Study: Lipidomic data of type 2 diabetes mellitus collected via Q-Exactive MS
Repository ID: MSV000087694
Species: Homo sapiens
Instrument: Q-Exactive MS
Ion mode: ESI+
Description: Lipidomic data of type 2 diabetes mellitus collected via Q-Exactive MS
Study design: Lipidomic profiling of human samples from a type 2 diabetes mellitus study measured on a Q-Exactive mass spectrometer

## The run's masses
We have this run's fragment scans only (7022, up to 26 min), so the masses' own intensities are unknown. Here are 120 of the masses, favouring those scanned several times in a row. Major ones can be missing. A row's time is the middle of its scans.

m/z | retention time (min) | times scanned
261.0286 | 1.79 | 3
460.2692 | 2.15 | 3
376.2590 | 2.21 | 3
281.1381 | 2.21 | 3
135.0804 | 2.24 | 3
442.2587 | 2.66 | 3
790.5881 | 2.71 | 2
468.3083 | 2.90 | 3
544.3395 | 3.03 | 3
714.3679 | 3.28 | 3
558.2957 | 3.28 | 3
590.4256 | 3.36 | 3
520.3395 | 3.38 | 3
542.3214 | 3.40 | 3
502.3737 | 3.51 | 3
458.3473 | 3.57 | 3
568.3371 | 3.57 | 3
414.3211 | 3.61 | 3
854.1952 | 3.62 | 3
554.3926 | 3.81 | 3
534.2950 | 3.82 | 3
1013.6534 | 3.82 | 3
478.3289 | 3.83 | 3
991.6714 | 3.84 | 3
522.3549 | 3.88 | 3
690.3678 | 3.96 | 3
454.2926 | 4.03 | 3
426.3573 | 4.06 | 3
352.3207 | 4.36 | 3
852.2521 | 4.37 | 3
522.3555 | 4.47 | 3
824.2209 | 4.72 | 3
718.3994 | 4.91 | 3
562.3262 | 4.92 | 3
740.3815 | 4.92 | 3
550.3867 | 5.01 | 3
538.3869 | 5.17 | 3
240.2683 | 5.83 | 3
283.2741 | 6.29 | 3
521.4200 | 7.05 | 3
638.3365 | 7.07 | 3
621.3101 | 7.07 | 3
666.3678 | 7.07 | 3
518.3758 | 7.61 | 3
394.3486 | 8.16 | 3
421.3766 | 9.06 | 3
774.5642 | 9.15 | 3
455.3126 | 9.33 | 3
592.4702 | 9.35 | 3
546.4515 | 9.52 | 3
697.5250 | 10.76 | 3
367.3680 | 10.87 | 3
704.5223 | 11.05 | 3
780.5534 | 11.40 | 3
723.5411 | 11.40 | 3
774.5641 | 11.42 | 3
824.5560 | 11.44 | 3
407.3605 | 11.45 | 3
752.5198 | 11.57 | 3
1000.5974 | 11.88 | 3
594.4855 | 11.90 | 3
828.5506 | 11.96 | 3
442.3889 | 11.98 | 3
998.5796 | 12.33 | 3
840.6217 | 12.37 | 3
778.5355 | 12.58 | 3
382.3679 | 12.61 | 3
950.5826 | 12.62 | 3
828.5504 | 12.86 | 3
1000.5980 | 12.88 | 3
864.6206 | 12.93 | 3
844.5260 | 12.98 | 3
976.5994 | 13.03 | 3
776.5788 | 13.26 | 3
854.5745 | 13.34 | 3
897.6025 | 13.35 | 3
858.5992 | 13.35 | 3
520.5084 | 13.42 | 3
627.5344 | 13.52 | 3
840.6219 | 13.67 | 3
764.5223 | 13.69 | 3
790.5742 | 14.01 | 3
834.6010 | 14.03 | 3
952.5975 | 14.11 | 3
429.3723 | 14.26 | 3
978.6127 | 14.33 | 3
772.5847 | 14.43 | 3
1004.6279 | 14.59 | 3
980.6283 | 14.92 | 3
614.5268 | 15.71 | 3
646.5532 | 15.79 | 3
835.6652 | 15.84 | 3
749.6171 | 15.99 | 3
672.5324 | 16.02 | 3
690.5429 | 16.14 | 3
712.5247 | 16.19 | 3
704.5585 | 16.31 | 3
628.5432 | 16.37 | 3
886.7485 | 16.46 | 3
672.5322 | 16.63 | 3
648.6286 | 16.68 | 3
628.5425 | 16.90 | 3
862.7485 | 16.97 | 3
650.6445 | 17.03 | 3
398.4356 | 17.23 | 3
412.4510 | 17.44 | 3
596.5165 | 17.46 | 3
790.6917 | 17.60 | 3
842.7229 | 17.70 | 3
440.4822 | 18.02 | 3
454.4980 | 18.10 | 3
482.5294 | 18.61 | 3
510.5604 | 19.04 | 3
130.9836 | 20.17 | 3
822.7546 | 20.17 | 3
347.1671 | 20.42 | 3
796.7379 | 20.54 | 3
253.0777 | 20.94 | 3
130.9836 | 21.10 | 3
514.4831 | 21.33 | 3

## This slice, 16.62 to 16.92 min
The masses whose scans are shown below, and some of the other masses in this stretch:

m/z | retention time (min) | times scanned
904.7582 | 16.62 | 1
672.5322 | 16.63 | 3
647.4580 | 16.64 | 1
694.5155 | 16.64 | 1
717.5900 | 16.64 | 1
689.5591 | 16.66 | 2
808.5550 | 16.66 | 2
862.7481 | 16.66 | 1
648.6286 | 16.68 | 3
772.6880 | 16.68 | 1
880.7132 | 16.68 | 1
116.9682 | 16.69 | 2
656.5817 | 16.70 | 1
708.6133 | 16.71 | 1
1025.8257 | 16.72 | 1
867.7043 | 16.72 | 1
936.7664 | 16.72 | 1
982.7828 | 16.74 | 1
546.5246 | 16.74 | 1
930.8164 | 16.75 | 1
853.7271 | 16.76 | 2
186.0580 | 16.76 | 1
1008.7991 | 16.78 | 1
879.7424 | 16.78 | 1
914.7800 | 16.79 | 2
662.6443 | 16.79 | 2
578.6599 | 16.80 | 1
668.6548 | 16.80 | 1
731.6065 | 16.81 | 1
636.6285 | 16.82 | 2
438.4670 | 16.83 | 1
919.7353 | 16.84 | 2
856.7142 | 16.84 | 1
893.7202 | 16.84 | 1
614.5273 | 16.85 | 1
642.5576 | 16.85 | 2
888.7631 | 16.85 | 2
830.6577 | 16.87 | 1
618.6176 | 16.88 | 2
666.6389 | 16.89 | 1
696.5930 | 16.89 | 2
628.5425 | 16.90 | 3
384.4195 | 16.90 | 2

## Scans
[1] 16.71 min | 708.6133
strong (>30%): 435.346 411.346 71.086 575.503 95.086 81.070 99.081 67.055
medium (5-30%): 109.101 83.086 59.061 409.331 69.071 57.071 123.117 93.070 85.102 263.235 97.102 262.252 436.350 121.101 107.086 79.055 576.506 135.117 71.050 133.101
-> triacylglycerol; TG 40:2; C43H78O6; [M+NH4]+.
Fragment ions:
  m/z 57.071 C4H9+
  m/z 67.055 C5H7+
  m/z 69.071 C5H9+
  m/z 71.050 C4H7O+
  m/z 71.086 C5H11+
  m/z 79.055 C6H7+
  m/z 81.070 C6H9+
  m/z 83.086 C6H11+
  m/z 85.102 C6H13+
  m/z 93.070 C7H9+
  m/z 95.086 C7H11+
  m/z 97.102 C7H13+
  m/z 99.081 C6H11O+
  m/z 107.086 C8H11+
  m/z 109.101 C8H13+
  m/z 121.101 C9H13+
  m/z 123.117 C9H15+
  m/z 133.101 C10H13+
  m/z 135.117 C10H15+

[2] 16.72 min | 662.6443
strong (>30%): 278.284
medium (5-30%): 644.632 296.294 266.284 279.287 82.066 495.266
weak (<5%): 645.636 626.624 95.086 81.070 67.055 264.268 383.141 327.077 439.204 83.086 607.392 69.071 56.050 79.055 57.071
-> The ion is C43H84NO3+.

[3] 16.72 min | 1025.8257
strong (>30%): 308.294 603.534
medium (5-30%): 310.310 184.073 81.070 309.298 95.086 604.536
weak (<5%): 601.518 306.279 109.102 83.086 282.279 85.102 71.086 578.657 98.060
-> Low-mass fragments fit 95.086 C7H11+, 81.070 C6H9+. Formula: undetermined. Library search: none.

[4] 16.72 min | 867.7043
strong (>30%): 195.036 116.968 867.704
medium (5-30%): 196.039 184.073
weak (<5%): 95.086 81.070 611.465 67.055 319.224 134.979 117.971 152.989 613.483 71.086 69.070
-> The ion is C53H96NaO7+. This ion alone may not settle the call. Much of the strong signal is not assigned to this ion.

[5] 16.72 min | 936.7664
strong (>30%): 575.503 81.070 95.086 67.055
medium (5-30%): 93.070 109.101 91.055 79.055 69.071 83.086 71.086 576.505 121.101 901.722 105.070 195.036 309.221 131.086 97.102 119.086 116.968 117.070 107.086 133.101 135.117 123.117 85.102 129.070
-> Tentative composition C59H102NO7+. (p = 0.59).
Fragment ions:
  m/z 67.055 C5H7+
  m/z 69.071 C5H9+
  m/z 71.086 C5H11+
  m/z 79.055 C6H7+
  m/z 81.070 C6H9+
  m/z 83.086 C6H11+
  m/z 85.102 C6H13+
  m/z 91.055 C7H7+
  m/z 93.070 C7H9+
  m/z 95.086 C7H11+
  m/z 97.102 C7H13+
  m/z 105.070 C8H9+
  m/z 107.086 C8H11+
  m/z 109.101 C8H13+
  m/z 117.070 C9H9+
  m/z 119.086 C9H11+
  m/z 121.101 C9H13+
  m/z 123.117 C9H15+
  m/z 129.070 C10H9+
  m/z 131.086 C10H11+
  m/z 133.101 C10H13+
  m/z 135.117 C10H15+

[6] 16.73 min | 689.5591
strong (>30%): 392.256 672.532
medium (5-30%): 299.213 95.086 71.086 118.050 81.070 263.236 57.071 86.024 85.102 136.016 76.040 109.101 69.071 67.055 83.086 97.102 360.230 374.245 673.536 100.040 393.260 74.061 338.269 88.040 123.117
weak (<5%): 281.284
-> Low-mass fragments fit 123.117 C9H15+, 118.050 C4H8NO3+, 109.101 C8H13+, 100.040 C4H6NO2+, 97.102 C7H13+, 95.086 C7H11+, 88.040 C3H6NO2+, 86.024 C3H4NO2+, 85.102 C6H13+, 83.086 C6H11+, 81.070 C6H9+, 76.040 C2H6NO2+, 74.061 C3H8NO+, 71.086 C5H11+, 69.071 C5H9+, 67.055 C5H7+. Ranked ion formulas (unconfirmed): C40H73N4O5+, score 0.27. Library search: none.

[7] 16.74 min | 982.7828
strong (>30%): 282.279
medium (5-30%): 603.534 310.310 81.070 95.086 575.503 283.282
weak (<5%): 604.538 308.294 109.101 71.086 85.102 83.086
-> Tentative composition C57H109NO9P+.

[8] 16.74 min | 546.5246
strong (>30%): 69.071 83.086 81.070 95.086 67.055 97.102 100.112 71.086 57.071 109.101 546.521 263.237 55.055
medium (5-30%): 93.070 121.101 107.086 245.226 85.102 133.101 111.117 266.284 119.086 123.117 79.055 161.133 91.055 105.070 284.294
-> Ranked ion formulas (unconfirmed): C36H68NO2+, score 0.83. Under C36H68NO2+: assigned ions: 161.133 C12H17+, 133.101 C10H13+, 123.117 C9H15+, 121.101 C9H13+, 119.086 C9H11+, 111.117 C8H15+, 109.101 C8H13+, 107.086 C8H11+, 105.070 C8H9+, 100.112 C6H14N+, 97.102 C7H13+, 95.086 C7H11+, 93.070 C7H9+, 91.055 C7H7+, 85.102 C6H13+, 83.086 C6H11+, 81.070 C6H9+, 79.055 C6H7+, 71.086 C5H11+, 69.071 C5H9+, 67.055 C5H7+, 57.071 C4H9+, 55.055 C4H7+. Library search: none.

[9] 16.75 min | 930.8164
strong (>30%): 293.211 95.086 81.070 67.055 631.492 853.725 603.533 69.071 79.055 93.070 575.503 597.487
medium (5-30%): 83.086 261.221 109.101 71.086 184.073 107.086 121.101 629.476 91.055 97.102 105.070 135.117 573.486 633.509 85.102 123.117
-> Low-mass fragments fit 135.117 C10H15+, 123.117 C9H15+, 121.101 C9H13+, 109.101 C8H13+, 107.086 C8H11+, 105.070 C8H9+, 97.102 C7H13+, 95.086 C7H11+, 93.070 C7H9+, 91.055 C7H7+, 85.102 C6H13+, 83.086 C6H11+, 81.070 C6H9+, 79.055 C6H7+, 71.086 C5H11+, 69.071 C5H9+, 67.055 C5H7+. Formula: undetermined. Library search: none.

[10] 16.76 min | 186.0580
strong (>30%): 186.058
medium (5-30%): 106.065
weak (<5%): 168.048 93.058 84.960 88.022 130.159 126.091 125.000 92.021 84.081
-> Tentative composition C8H12NO2S+. (p = 0.62).
Fragment ions:
  m/z 88.022 C3H6NS+ (loss of C5H6O2)
  m/z 93.058 C6H7N+•
  m/z 106.065 C7H8N+ (loss of CH4O2S)
  m/z 126.091 C7H12NO+ (loss of COS)
  m/z 168.048 C8H10NOS+ (loss of H2O)
  m/z 186.058 C8H12NO2S+ (precursor)

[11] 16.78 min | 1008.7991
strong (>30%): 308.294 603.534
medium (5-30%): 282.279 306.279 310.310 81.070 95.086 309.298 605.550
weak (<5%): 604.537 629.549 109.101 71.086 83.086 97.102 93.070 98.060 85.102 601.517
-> Tentative composition C59H111NO9P+.

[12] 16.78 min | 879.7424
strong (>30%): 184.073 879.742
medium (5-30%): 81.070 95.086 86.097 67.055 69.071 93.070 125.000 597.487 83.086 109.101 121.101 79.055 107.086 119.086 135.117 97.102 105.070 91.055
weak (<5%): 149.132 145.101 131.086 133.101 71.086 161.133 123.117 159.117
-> Low-mass fragments fit 135.117 C10H15+, 121.101 C9H13+, 119.086 C9H11+, 109.101 C8H13+, 107.086 C8H11+, 105.070 C8H9+, 97.102 C7H13+, 95.086 C7H11+, 93.070 C7H9+, 91.055 C7H7+, 86.097 C5H12N+, 83.086 C6H11+, 81.070 C6H9+, 79.055 C6H7+, 69.071 C5H9+, 67.055 C5H7+. Formula: undetermined. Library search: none.

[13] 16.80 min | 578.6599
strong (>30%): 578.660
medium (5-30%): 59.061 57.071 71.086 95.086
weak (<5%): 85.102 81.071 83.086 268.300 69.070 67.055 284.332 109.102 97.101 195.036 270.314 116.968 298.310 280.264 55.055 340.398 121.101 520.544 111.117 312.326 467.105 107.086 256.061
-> Low-mass fragments fit 121.101 C9H13+, 111.117 C8H15+, 109.102 C8H13+, 107.086 C8H11+, 97.101 C7H13+, 95.086 C7H11+, 83.086 C6H11+, 81.071 C6H9+, 71.086 C5H11+, 69.070 C5H9+, 67.055 C5H7+. Formula: undetermined. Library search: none.

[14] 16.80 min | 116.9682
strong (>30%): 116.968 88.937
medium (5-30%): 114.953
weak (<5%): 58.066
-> Likely inorganic or metal-containing ion. (p = 0.80)

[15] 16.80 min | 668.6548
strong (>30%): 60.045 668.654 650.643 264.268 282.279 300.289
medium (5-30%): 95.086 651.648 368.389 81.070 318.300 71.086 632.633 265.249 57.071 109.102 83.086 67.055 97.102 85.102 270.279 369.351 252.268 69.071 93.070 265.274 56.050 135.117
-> Likely the lipid Cer 42:0;O3 (C42H85NO4, [M+H]+).

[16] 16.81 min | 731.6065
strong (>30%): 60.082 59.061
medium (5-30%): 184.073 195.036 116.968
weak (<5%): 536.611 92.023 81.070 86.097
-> Tentative composition C41H84N2O6P+. (p = 0.75).
Fragment ions:
  m/z 59.061 C2H7N2+
  m/z 60.082 C3H10N+
  m/z 184.073 C5H15NO4P+

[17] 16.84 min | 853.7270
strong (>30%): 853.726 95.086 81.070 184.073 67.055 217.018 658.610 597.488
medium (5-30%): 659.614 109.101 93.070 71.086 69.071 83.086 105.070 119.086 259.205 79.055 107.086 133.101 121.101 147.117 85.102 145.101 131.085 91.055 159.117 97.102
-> Low-mass fragments fit 133.101 C10H13+, 131.085 C10H11+, 121.101 C9H13+, 119.086 C9H11+, 109.101 C8H13+, 107.086 C8H11+, 105.070 C8H9+, 97.102 C7H13+, 95.086 C7H11+, 93.070 C7H9+, 91.055 C7H7+, 85.102 C6H13+, 83.086 C6H11+, 81.070 C6H9+, 79.055 C6H7+, 71.086 C5H11+, 69.071 C5H9+, 67.055 C5H7+. Formula: undetermined. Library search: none.

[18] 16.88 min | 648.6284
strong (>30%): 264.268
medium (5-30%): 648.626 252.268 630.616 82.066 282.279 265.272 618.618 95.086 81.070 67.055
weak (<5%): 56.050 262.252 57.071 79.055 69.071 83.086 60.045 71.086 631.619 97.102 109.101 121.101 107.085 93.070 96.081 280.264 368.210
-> Fragments are those of a ceramide. Mass fits Cer 18:1;O2/24:1, C42H81NO3, as [M+H]+.
Fragment ions:
  m/z 56.050 C3H6N+
  m/z 57.071 C4H9+
  m/z 67.055 C5H7+
  m/z 81.070 C6H9+
  m/z 82.066 C5H8N+
  m/z 95.086 C7H11+
  m/z 282.279 C18H36NO+
  m/z 648.626 C42H82NO3+ (precursor)

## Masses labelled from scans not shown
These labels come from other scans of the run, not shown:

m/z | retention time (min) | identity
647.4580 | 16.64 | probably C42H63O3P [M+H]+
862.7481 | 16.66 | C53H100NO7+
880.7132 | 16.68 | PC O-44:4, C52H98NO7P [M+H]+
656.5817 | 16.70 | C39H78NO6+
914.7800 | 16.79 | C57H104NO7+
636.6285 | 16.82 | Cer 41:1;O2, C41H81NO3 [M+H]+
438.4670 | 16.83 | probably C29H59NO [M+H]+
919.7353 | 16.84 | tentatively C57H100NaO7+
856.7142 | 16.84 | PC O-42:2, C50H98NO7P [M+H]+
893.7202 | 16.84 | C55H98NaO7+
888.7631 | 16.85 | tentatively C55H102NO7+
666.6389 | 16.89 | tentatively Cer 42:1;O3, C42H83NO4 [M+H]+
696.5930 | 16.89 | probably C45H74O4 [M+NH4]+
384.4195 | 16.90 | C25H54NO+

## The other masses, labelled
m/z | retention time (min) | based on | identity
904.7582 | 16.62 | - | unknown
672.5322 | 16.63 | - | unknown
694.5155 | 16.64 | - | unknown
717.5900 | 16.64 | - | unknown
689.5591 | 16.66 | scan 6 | unknown
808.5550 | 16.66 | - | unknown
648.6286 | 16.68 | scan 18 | Cer 18:1;O2/24:1, C42H81NO3 [M+H]+
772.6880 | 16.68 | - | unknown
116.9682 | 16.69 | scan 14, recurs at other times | probably an inorganic or metal-containing ion (perhaps background, or a peak's tail)
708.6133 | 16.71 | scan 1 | TG 40:2, C43H78O6 [M+NH4]+
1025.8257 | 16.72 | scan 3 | unknown
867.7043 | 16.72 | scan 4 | probably C53H96NaO7+ (the spectrum may be mixed)
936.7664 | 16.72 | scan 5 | tentatively C59H102NO7+
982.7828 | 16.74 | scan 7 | tentatively C57H109NO9P+
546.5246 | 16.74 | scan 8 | unknown
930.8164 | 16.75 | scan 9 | unknown
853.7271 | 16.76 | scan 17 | unknown
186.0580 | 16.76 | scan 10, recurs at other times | tentatively C8H12NO2S+ (perhaps background, or a peak's tail)
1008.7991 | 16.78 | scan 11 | tentatively C59H111NO9P+
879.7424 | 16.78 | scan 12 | unknown
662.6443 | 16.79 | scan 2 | probably C43H84NO3+
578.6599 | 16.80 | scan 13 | unknown
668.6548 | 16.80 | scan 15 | likely Cer 42:0;O3, C42H85NO4 [M+H]+
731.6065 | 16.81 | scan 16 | tentatively C41H84N2O6P+
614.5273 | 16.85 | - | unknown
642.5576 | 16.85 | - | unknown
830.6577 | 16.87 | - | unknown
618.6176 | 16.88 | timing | probably [M+H-H2O]+ of the molecule that gives 636.6285 (Cer 41:1;O2)
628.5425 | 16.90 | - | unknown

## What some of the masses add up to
- At 16.82 min, 2 masses probably come from one molecule, Cer 41:1;O2 (C41H81NO3): 636.6285 [M+H]+ and 618.6176 [M+H-H2O]+.